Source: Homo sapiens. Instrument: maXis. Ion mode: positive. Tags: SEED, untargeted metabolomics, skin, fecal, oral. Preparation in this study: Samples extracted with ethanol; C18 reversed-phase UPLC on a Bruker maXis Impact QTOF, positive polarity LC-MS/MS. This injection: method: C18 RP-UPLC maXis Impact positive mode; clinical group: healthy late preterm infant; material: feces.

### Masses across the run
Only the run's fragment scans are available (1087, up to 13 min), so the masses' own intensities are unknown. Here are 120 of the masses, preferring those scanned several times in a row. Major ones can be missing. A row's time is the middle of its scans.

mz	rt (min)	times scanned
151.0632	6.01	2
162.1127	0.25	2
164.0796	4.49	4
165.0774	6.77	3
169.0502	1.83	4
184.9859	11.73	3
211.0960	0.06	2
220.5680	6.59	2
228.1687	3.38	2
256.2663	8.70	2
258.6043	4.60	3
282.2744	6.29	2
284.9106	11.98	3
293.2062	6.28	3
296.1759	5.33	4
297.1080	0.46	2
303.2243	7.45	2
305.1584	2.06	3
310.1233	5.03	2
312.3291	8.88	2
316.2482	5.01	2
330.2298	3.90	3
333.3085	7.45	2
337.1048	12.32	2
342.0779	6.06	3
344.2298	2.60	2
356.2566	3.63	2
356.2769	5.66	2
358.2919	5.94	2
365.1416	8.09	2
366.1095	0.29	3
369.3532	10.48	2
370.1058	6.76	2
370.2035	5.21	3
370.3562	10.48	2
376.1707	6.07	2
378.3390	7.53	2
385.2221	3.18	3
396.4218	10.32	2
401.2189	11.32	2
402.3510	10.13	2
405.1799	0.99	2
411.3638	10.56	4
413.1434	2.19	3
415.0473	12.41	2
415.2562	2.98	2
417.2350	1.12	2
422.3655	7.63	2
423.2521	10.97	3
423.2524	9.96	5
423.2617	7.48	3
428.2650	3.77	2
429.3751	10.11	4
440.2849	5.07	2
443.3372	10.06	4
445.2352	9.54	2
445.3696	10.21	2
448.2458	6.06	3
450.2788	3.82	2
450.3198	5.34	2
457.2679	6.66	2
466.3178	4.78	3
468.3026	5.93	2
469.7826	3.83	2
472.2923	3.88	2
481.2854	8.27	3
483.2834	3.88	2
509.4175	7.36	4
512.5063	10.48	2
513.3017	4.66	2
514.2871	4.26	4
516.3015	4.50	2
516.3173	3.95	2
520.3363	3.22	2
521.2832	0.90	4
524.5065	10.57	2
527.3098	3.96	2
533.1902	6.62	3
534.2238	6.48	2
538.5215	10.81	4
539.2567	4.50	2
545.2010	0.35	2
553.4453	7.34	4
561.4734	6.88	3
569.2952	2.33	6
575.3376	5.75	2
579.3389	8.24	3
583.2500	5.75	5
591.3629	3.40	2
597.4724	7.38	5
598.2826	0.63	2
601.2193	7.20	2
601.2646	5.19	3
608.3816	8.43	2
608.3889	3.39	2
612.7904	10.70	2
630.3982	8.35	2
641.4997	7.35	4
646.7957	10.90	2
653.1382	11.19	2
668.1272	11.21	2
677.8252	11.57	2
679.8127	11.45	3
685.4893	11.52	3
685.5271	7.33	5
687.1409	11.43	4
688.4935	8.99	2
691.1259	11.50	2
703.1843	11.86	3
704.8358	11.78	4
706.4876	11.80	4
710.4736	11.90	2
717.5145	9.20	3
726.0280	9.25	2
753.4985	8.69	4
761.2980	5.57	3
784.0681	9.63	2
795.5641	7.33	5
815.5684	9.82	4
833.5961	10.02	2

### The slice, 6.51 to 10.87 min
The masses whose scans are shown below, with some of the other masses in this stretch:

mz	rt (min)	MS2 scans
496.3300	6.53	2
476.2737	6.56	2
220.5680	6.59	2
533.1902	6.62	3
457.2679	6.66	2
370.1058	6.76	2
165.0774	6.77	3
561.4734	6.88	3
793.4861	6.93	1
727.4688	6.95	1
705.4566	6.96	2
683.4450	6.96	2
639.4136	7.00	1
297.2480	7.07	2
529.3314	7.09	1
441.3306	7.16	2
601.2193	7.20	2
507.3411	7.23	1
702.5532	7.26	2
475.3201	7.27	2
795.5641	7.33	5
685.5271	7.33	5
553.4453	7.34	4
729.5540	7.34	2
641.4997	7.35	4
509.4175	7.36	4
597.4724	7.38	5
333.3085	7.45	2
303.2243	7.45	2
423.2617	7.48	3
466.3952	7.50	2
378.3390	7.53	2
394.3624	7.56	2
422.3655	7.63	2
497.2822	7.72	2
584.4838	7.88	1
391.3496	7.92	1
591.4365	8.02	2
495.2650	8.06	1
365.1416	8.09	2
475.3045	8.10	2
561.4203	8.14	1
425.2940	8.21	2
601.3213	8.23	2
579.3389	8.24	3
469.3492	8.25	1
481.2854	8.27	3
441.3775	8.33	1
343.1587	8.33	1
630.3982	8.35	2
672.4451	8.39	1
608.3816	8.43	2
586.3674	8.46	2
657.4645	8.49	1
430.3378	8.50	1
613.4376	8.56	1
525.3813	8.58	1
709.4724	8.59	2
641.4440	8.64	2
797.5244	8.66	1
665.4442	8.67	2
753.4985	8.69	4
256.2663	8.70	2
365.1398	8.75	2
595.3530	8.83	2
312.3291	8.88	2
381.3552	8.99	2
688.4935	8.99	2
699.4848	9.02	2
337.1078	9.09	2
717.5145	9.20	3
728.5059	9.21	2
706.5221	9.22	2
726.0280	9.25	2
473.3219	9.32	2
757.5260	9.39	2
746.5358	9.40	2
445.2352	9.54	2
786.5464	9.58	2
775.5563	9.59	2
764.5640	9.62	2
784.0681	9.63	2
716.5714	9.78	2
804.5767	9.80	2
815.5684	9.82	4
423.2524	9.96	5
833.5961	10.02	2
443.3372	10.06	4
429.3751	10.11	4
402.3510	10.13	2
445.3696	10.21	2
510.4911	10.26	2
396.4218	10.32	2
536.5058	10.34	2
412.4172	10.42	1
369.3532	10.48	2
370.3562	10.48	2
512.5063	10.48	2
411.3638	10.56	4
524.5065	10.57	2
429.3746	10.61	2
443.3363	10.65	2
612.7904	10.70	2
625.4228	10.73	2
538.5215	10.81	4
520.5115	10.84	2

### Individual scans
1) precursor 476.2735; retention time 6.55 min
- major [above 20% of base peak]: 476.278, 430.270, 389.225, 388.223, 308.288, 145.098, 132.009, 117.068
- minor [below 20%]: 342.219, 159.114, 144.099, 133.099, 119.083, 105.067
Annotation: Precursor loses CH2O2 to 430.270. Tentatively the lipid LPE 16:0 (C21H44NO7P, [M+Na]+). A better scan would help confirm this. Confidence 0.65.

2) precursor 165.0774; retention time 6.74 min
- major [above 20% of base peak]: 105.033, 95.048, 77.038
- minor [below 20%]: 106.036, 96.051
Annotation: The ion is best explained as C7H9N4O+.

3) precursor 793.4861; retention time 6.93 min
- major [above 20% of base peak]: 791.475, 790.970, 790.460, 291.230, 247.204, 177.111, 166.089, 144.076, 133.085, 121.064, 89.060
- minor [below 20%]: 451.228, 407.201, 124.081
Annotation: By mass alone: 144.076 C5H10N3O2+, 89.060 C4H9O2+. Commonly read as 89.060 (polyethylene glycol unit), though other structures fit.

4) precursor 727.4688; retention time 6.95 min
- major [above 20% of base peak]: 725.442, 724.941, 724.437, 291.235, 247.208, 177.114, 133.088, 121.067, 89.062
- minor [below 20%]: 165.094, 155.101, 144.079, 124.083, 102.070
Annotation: Tentative composition C37H68NaO12+. This ion alone may not settle the call.

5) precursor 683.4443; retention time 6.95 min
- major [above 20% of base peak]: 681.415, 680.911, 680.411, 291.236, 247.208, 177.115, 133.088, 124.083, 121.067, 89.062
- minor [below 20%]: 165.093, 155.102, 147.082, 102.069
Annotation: Tentative composition C35H64NaO11+. A better scan would help confirm this.

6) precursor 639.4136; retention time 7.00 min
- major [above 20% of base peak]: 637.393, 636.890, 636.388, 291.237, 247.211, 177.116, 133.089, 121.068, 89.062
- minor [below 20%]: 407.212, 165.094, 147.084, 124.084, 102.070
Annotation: Tentative composition C33H60NaO10+. A better scan would help confirm this.

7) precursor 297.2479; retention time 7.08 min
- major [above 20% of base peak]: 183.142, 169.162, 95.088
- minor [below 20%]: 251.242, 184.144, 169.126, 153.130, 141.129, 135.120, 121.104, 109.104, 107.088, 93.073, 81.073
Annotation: Precursor loses CH2O2 to 251.242.

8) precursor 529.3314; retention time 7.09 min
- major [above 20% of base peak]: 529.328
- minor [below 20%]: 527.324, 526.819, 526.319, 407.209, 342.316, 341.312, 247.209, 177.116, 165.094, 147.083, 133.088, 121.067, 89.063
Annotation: Tentative composition C26H51NaO7P+. This ion alone may not settle the call.

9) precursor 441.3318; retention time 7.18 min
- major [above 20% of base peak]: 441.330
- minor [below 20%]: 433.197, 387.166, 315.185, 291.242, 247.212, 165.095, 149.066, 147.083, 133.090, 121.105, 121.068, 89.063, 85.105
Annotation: Tentative composition C24H45N2O5+. A better scan would help confirm this.

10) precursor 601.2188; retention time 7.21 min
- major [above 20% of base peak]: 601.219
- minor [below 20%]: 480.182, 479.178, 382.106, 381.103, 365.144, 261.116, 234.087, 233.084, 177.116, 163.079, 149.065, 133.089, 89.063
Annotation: Tentative composition C25H38NaO15+. This spectrum alone may not be enough to confirm it. Confidence 0.58.

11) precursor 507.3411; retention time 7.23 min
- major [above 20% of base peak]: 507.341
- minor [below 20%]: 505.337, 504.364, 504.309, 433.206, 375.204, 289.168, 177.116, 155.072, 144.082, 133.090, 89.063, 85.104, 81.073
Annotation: By mass alone: 144.082 C10H10N+.

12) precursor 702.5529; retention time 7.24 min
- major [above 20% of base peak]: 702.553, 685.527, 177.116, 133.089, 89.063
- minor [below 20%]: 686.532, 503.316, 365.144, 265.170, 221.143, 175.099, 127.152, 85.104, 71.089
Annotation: Precursor loses NH3 to 685.527.

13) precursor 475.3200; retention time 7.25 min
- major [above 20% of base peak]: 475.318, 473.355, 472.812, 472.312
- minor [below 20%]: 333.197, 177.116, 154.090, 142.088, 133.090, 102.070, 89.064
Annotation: Tentative composition C27H43N2O5+. This spectrum alone may not be enough to confirm it. Some main peaks are unassigned, so the spectrum may be mixed.

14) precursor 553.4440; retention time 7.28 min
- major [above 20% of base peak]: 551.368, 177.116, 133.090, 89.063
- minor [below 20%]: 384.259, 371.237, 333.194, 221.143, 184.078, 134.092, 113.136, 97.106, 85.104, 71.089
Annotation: Tentative composition C28H61N2O8+. This ion alone may not settle the call. Some main peaks are unassigned, so the spectrum may be mixed.

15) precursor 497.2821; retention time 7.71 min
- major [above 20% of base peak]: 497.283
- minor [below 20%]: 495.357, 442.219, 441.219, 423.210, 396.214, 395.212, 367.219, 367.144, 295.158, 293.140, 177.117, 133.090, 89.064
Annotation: Precursor loses C4H8 to 441.219.

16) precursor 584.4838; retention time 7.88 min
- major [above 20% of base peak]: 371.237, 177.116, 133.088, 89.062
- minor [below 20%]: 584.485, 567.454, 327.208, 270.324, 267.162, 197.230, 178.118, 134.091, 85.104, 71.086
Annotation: Precursor loses NH3 to 567.454. By mass alone: 71.086 C5H11+.

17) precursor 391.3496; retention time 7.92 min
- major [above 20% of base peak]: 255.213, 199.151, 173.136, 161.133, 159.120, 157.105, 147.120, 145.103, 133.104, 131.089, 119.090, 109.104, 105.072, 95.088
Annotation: By mass alone: 161.133 C12H17+.

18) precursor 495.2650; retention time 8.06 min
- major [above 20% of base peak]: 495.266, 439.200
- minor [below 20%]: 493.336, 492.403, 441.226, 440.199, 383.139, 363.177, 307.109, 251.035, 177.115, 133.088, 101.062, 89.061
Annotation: Precursor loses C4H8 to 439.200. Tentative composition C30H40O4P+. A better scan would help confirm this.

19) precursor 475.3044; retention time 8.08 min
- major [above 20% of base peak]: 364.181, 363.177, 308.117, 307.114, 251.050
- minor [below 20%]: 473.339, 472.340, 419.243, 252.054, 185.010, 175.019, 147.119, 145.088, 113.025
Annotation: Assigned product ions: 363.177 C20H28O4P+, 147.119 C11H15+. Ion C28H44O4P+, likely [M+H]+ of C28H43O4P; structure open.

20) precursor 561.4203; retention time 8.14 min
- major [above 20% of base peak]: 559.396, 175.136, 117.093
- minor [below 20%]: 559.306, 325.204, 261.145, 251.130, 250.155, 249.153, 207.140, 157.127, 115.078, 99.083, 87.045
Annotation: By mass alone: 87.045 C4H7O2+.

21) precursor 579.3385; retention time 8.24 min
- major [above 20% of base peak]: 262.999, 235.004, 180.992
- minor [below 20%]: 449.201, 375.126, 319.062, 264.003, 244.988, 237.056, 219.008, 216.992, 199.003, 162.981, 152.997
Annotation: Tentative composition C28H52O10P+. A better scan would help confirm this.

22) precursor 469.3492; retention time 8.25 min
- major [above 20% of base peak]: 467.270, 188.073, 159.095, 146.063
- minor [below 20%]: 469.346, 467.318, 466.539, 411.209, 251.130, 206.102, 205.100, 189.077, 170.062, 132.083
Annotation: Tentative composition C29H45N2O3+. A better scan would help confirm this. Some main peaks are unassigned, so the spectrum may be mixed.

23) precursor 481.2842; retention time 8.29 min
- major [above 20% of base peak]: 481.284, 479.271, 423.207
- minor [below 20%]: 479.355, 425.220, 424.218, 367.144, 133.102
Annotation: Assigned ions: 425.220 C28H29N2O2+, 423.207 C28H27N2O2+, 367.144 C24H19N2O2+, 133.102 C10H13+. Ion C32H37N2O2+, likely [M+H]+ of C32H36N2O2; structure open.

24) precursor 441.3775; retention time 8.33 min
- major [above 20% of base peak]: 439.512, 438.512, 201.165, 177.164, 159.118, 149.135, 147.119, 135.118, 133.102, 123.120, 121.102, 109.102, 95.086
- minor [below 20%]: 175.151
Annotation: Ion C30H49O2+, likely [M+H]+ of C30H48O2; structure open. A better scan would help confirm this. Confidence 0.75.

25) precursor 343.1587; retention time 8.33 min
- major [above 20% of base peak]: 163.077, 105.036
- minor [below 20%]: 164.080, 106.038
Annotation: Ion formula C20H23O5+; adduct and structure open. A better scan would help confirm this. Some main peaks are unassigned, so the spectrum may be mixed.

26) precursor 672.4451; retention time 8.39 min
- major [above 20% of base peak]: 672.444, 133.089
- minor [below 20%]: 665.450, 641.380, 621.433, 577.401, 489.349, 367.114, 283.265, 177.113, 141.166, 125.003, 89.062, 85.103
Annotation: By mass alone: 141.166 C10H21+, 85.103 C6H13+.

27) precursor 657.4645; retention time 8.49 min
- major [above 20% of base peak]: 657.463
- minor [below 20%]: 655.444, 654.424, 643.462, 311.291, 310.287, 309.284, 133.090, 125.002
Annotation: Tentative composition C34H66NaO10+. A better scan would help confirm this.

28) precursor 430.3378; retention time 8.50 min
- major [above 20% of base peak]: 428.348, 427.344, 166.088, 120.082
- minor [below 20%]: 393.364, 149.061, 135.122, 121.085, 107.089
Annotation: Tentative composition C27H44NO3+. A better scan would help confirm this. Some main peaks are unassigned, so the spectrum may be mixed.

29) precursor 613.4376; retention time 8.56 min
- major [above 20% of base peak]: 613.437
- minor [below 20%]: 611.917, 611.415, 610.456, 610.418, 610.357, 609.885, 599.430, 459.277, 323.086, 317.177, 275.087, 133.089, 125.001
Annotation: Ion formula C32H62NaO9+; adduct and structure open. This ion alone may not settle the call.

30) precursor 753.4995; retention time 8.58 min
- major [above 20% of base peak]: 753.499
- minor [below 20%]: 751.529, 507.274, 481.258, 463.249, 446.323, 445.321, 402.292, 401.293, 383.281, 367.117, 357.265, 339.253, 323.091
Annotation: Formula candidates: C45H69O9+ 0.09.

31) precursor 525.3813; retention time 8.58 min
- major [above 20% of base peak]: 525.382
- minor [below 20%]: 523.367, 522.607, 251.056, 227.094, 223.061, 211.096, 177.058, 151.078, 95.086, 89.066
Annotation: Ion formula C28H54NaO7+; adduct and structure open. A better scan would help confirm this.

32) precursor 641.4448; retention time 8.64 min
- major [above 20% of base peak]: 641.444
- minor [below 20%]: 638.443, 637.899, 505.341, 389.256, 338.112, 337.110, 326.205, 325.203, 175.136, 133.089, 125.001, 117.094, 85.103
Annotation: By mass alone: 85.103 C6H13+.

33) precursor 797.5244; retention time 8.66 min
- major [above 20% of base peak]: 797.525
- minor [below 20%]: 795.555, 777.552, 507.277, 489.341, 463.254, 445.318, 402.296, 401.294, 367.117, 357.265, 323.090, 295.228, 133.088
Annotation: Not annotated.

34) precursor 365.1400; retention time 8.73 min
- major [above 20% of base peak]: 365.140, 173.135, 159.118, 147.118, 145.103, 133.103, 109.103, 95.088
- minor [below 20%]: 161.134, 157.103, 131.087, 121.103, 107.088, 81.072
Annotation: Fragment formulas: 159.118 C12H15+, 145.103 C11H13+. Tentative composition C22H21O5+. Confidence 0.68.

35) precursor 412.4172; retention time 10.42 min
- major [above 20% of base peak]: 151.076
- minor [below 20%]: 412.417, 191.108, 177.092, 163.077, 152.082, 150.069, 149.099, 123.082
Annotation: Formula C26H53NO2 ([M+H]+), rings plus double bonds: 1. No structure assigned.

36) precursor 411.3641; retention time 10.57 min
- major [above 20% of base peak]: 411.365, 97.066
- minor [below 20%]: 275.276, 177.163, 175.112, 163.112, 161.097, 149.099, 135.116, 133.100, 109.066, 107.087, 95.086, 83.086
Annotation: Peaks explained: 275.276 C20H35+, 161.097 C11H13O+, 109.066 C7H9O+, 97.066 C6H9O+. Ion formula C29H47O+; adduct and structure open. Confidence 0.98.

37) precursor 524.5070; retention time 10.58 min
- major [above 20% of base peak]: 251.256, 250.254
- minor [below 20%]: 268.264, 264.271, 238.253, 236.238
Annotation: Fragment formulas: 268.264 C17H34NO+, 264.271 C18H34N+, 250.254 C17H32N+, 238.253 C16H32N+, 236.238 C16H30N+. Ion C33H66NO3+, likely [M+H]+ of C33H65NO3; structure open. Confidence 1.00.

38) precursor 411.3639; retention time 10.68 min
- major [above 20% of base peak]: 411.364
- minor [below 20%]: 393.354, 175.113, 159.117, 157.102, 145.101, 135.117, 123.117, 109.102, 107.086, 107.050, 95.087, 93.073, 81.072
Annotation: Fragments: 157.102 C12H13+, 145.101 C11H13+, 135.117 C10H15+, 107.050 C7H7O+, 95.087 C7H11+, 81.072 C6H9+. Ion formula C29H47O+; adduct and structure open. Confidence 1.00. Class: Steroids and steroid derivatives.
Structure candidates for C29H46O [M+H]+, most likely first:
- 0.25 Stigmasta-3,5-dien-7-one, CCC(CCC(C)C1CCC2C3C(=O)C=C4C=CCCC4(C)C3CCC12C)C(C)C
- 0.15 CCC(CCC(C)C1CCC2C3=CC=C4CC(O)C=CC4(C)C3CCC21C)C(C)C
- 0.60 other

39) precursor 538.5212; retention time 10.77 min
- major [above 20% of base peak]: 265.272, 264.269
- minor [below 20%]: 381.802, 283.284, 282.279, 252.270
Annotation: [M+H]+ of Cer 18:1;O2/16:0, C34H67NO3 (rule-based lipid annotation).

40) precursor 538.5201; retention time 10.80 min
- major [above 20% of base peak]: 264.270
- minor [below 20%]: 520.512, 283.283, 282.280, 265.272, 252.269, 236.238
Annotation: Fragment formulas: 282.280 C18H36NO+, 264.270 C18H34N+, 252.269 C17H34N+, 236.238 C16H30N+. [M+H]+ of Cer 18:1;O2/16:0, C34H67NO3 (rule-based lipid annotation).

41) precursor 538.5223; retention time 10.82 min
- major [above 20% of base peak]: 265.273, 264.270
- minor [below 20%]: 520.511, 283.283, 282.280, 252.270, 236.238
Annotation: Assigned product ions: 282.280 C18H36NO+, 264.270 C18H34N+, 252.270 C17H34N+, 236.238 C16H30N+. [M+H]+ of Cer 18:1;O2/16:0, C34H67NO3 (rule-based lipid annotation).

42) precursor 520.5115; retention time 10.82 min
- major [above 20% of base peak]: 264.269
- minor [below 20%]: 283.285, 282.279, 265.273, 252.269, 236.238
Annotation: Appears at about the same time as scan 39, and the two masses fit one molecule, C34H67NO3, as [M+H]+ there and [M+H-H2O]+ here. Assigned ions: 282.279 C18H36NO+, 264.269 C18H34N+, 252.269 C17H34N+. ceramide; Cer 18:1;O2/16:0; C34H67NO3; [M+H-H2O]+.

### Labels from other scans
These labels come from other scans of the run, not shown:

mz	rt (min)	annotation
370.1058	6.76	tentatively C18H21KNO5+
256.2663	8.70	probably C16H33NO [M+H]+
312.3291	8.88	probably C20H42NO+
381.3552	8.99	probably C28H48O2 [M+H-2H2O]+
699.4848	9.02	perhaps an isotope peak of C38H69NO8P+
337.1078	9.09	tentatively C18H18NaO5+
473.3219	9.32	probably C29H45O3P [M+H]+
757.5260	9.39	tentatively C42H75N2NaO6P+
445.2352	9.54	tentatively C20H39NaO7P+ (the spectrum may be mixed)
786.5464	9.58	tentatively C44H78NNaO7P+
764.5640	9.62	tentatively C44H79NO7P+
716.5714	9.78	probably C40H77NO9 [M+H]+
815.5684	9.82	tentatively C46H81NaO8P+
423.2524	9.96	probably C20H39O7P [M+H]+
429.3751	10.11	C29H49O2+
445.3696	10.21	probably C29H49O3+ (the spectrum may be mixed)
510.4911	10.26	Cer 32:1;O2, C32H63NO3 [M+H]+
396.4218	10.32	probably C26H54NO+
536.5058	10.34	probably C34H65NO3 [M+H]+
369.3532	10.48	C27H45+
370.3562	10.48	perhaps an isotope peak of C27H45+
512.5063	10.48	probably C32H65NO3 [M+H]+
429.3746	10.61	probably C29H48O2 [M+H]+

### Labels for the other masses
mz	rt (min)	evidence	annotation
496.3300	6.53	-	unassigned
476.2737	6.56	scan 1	tentatively LPE 16:0, C21H44NO7P [M+Na]+
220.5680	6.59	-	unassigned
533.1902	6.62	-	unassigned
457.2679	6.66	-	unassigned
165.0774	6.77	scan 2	C7H9N4O+
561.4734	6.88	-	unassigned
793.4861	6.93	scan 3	unassigned
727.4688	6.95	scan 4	tentatively C37H68NaO12+
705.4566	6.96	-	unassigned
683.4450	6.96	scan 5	tentatively C35H64NaO11+
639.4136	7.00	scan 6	tentatively C33H60NaO10+
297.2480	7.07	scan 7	unassigned
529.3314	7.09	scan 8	tentatively C26H51NaO7P+
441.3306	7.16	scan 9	tentatively C24H45N2O5+
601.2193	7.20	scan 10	tentatively C25H38NaO15+
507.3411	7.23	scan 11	unassigned
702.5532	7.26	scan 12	unassigned
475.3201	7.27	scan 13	tentatively C27H43N2O5+ (the spectrum may be mixed)
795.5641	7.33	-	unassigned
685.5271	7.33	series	probably an ethoxylated polymer, one of a series with steps of C2H4O
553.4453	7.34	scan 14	tentatively C28H61N2O8+ (the spectrum may be mixed)
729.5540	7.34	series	probably an ethoxylated polymer, one of a series with steps of C2H4O
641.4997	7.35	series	probably an ethoxylated polymer, one of a series with steps of C2H4O
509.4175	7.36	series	probably an ethoxylated polymer, one of a series with steps of C2H4O
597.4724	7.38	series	probably an ethoxylated polymer, one of a series with steps of C2H4O
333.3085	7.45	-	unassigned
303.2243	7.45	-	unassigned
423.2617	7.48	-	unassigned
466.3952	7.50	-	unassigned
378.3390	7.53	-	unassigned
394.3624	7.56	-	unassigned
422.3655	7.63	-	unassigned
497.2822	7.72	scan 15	unassigned
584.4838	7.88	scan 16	unassigned
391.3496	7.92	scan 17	unassigned
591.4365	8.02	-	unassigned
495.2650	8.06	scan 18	tentatively C30H40O4P+
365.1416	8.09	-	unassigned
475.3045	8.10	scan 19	probably C28H43O4P [M+H]+
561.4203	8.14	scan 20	unassigned
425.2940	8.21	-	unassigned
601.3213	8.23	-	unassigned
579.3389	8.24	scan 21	tentatively C28H52O10P+
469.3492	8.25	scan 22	tentatively C29H45N2O3+ (the spectrum may be mixed)
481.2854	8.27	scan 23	probably C32H36N2O2 [M+H]+
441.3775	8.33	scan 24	probably C30H48O2 [M+H]+
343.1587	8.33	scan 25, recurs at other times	probably C20H23O5+ (the spectrum may be mixed) (perhaps background, or a peak's tail)
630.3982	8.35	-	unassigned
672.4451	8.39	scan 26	unassigned
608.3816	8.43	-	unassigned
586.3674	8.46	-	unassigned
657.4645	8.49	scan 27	tentatively C34H66NaO10+
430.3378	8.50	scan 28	tentatively C27H44NO3+ (the spectrum may be mixed)
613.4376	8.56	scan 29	probably C32H62NaO9+
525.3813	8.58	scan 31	probably C28H54NaO7+
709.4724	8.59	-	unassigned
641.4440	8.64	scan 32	unassigned
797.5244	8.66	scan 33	unassigned
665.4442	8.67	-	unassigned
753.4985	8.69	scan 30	unassigned
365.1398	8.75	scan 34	tentatively C22H21O5+
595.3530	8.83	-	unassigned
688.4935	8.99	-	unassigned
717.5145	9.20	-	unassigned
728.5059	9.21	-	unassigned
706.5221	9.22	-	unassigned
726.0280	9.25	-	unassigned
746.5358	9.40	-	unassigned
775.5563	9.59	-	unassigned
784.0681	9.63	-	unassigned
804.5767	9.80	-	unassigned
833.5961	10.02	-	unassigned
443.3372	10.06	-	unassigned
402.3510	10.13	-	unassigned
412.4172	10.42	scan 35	probably C26H53NO2 [M+H]+
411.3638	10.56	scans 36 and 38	C29H47O+
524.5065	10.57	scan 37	probably C33H65NO3 [M+H]+
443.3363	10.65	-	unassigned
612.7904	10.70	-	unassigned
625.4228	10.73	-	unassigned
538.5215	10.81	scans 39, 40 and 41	Cer 18:1;O2/16:0, C34H67NO3 [M+H]+
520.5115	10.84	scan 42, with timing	probably [M+H-H2O]+ of the molecule that gives 538.5215 (Cer 18:1;O2/16:0)

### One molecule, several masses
- At 10.81 min, 2 masses probably come from one molecule, Cer 18:1;O2/16:0 (C34H67NO3): 538.5215 [M+H]+ and 520.5115 [M+H-H2O]+.